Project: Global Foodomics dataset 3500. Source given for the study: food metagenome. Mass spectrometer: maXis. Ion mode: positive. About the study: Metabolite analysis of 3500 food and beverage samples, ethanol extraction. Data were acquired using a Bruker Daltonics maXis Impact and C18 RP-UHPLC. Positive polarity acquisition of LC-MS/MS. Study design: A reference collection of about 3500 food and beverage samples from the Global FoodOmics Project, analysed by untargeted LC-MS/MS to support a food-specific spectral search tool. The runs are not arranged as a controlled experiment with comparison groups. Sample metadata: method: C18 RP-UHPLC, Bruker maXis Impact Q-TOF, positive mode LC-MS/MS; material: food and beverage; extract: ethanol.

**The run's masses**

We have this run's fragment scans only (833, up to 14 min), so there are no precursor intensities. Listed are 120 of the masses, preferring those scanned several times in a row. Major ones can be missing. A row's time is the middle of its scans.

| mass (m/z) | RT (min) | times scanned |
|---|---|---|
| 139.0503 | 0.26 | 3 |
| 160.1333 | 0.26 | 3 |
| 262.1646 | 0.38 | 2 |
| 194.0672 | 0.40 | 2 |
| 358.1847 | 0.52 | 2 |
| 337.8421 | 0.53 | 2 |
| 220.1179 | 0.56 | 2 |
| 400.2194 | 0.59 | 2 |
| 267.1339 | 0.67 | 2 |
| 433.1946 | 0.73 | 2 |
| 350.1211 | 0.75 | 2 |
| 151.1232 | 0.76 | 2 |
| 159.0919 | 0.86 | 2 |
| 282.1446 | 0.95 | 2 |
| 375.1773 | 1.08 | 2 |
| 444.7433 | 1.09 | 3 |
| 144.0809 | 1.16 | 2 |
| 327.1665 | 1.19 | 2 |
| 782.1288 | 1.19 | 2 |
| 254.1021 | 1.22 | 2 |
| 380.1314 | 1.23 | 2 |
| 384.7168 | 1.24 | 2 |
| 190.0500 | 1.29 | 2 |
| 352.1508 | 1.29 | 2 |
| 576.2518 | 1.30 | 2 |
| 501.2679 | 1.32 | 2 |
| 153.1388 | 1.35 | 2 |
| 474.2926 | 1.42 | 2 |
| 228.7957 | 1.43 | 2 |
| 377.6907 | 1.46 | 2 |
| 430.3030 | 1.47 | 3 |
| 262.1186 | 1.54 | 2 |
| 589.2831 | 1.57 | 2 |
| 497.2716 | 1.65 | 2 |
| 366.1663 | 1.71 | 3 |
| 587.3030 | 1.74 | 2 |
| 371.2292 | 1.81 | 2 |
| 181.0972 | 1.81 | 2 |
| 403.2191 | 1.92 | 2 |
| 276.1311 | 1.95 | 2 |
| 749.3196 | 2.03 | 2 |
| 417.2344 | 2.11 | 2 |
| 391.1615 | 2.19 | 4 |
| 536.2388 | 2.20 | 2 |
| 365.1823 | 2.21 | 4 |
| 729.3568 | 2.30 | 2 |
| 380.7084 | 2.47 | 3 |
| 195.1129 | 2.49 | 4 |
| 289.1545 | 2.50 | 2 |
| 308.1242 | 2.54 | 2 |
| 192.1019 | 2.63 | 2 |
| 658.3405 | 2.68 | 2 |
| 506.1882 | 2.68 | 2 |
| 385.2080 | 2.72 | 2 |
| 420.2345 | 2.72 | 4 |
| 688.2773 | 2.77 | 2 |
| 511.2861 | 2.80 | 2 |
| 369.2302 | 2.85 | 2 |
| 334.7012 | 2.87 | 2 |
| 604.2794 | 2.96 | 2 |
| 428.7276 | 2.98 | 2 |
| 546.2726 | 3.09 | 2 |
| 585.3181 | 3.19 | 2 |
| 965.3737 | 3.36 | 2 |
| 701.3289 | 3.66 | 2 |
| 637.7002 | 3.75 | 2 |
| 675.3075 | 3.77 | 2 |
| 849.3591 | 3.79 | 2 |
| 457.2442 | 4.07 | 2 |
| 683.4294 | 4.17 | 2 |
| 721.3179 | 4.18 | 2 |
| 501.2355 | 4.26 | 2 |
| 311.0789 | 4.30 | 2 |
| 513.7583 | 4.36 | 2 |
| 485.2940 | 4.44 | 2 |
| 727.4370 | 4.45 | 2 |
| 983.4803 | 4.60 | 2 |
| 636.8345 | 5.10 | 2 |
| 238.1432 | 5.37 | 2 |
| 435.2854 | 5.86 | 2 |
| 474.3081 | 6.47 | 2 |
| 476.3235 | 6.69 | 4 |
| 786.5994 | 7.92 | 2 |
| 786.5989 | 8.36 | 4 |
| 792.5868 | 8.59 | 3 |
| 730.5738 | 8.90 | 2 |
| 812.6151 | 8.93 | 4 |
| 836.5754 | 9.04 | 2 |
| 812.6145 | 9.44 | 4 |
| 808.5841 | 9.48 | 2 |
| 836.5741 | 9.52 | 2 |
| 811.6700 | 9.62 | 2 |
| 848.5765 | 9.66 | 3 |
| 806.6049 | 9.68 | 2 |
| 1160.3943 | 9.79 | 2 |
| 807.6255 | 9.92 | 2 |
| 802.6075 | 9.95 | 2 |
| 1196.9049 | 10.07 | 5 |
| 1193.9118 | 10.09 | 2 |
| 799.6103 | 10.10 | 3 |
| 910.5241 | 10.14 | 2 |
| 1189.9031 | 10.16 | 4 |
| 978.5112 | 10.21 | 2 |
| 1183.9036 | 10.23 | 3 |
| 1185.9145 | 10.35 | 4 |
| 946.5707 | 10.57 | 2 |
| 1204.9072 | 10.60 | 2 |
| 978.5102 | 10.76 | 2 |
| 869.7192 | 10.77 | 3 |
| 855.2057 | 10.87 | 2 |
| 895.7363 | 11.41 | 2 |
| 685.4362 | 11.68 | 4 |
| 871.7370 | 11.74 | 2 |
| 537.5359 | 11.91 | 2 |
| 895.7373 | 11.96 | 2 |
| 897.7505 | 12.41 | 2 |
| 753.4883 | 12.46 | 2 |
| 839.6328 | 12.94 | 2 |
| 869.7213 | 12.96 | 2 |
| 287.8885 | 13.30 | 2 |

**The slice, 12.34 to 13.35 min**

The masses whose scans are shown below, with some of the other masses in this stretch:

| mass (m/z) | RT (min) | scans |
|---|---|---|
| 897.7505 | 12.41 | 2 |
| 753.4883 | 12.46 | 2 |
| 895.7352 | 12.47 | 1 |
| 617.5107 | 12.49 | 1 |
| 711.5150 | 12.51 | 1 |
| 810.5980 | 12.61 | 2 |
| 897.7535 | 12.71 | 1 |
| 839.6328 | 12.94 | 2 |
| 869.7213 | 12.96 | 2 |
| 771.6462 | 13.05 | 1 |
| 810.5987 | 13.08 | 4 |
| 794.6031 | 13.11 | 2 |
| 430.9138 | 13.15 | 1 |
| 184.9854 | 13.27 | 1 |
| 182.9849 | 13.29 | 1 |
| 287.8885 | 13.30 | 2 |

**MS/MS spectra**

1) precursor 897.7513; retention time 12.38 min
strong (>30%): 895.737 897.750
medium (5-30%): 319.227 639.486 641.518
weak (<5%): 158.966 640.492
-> Tentative composition C55H102NaO7+.

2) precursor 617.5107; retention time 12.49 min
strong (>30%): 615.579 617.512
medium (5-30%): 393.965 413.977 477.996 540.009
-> Likely inorganic or metal-containing ion. Estimated probability 0.65.

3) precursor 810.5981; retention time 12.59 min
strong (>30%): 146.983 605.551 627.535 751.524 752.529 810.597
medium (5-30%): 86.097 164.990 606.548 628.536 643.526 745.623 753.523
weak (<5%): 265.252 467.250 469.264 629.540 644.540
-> Composition C44H86NNaO8P+; not identified further. Estimated probability 0.94.

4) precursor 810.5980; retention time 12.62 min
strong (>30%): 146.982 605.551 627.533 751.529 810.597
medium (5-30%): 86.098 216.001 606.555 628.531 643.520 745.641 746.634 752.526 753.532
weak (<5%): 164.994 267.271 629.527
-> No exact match. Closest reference: PC 34:1 ([M+Na]+ 782.5670), shifted by +28.0313 (+C2H4). Likely C44H86NO8P, observed as [M+Na]+. Most simply C2H4 more (chain two carbons longer, or two methyls), position undetermined. The formula is firmer than the structure.

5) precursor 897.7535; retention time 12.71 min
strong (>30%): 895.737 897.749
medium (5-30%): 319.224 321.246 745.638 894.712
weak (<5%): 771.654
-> Tentative composition C55H102NaO7+.

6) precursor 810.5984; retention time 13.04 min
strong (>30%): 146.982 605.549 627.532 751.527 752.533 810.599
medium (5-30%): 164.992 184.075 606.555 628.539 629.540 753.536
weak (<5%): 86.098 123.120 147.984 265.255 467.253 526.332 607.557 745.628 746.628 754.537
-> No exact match. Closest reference: PC 34:1 ([M+Na]+ 782.5670), shifted by +28.0313 (+C2H4). Likely C44H86NO8P, observed as [M+Na]+. Probably C2H4 more (chain two carbons longer, or two methyls); the site is not known. The formula is firmer than the structure.

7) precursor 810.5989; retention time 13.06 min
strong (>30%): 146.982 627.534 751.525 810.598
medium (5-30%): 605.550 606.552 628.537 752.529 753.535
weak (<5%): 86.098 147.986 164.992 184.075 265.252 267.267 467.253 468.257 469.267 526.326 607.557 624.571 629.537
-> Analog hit: PC 34:1 | [M+Na]+ | delta +28.0313 | +C2H4. So [M+Na]+ of C44H86NO8P. Probably C2H4 more (chain two carbons longer, or two methyls); the site is not known. Treat the relationship as a lead only.

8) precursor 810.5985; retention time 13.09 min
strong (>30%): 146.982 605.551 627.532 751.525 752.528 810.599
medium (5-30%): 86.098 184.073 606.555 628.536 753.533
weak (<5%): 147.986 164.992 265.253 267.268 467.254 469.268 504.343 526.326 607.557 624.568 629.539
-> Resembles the [M+Na]+ spectrum of PC 34:1 (m/z 782.5670); the precursor differs by +C2H4. Formula C44H86NO8P, [M+Na]+. Suggests C2H4 more (chain two carbons longer, or two methyls). The scaffold is a hypothesis.

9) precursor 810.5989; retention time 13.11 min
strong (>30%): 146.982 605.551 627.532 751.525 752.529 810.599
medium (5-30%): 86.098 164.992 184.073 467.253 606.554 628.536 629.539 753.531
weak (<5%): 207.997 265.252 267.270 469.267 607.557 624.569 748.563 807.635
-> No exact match. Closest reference: PC 34:1 ([M+Na]+ 782.5670), shifted by +28.0313 (+C2H4). That gives C44H86NO8P ([M+Na]+). Likely change: C2H4 more (chain two carbons longer, or two methyls). Treat the relationship as a lead only.

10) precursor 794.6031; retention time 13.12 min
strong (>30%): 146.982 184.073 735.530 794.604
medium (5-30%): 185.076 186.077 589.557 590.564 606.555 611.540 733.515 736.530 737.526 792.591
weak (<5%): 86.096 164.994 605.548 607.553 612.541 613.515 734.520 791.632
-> Ion C44H86NNaO7P+; neutral C44H86NO7P, RDBE 3; structure open.

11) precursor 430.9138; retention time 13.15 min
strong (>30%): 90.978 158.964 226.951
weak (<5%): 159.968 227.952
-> Likely salt cluster ion. Estimated probability 0.84.

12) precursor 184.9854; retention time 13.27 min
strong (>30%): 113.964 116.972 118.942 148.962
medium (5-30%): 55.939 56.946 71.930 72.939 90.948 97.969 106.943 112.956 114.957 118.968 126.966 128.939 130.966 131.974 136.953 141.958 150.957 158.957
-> Likely inorganic or metal-containing ion. Estimated probability 0.80.

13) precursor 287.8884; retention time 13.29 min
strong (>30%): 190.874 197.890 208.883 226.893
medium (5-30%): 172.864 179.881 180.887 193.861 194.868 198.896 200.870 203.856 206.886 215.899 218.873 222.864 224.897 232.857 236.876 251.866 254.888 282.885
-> Likely inorganic or metal-containing ion. Estimated probability 0.80.

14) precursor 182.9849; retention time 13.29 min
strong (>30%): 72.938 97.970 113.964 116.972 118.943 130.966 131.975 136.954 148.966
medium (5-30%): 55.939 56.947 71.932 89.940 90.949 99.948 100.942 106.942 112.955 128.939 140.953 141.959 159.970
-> Likely inorganic or metal-containing ion. Estimated probability 0.80.

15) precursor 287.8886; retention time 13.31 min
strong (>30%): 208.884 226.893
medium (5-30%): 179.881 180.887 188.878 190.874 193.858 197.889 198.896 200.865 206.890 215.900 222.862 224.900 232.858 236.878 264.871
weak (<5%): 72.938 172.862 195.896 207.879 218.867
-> Likely inorganic or metal-containing ion. Estimated probability 0.80.

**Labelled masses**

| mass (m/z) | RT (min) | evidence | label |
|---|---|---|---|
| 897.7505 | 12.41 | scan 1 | tentatively C55H102NaO7+ |
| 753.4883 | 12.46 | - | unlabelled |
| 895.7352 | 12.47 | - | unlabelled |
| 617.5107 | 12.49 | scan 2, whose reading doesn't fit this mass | unlabelled |
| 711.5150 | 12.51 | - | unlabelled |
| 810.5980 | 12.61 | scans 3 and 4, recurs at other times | probably C44H86NO8P [M+Na]+ (perhaps background, or a peak's tail) |
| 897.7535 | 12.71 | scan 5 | tentatively C55H102NaO7+ |
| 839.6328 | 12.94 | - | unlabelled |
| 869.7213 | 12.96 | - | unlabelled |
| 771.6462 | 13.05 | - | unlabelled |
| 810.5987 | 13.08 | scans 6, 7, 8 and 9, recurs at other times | probably C44H86NO8P [M+Na]+ (perhaps background, or a peak's tail) |
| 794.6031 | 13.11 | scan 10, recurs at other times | C44H86NNaO7P+ (perhaps background, or a peak's tail) |
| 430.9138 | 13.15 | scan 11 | probably a salt cluster ion |
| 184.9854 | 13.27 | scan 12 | probably an inorganic or metal-containing ion |
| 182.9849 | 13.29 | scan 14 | probably an inorganic or metal-containing ion |
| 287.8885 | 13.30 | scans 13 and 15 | probably an inorganic or metal-containing ion |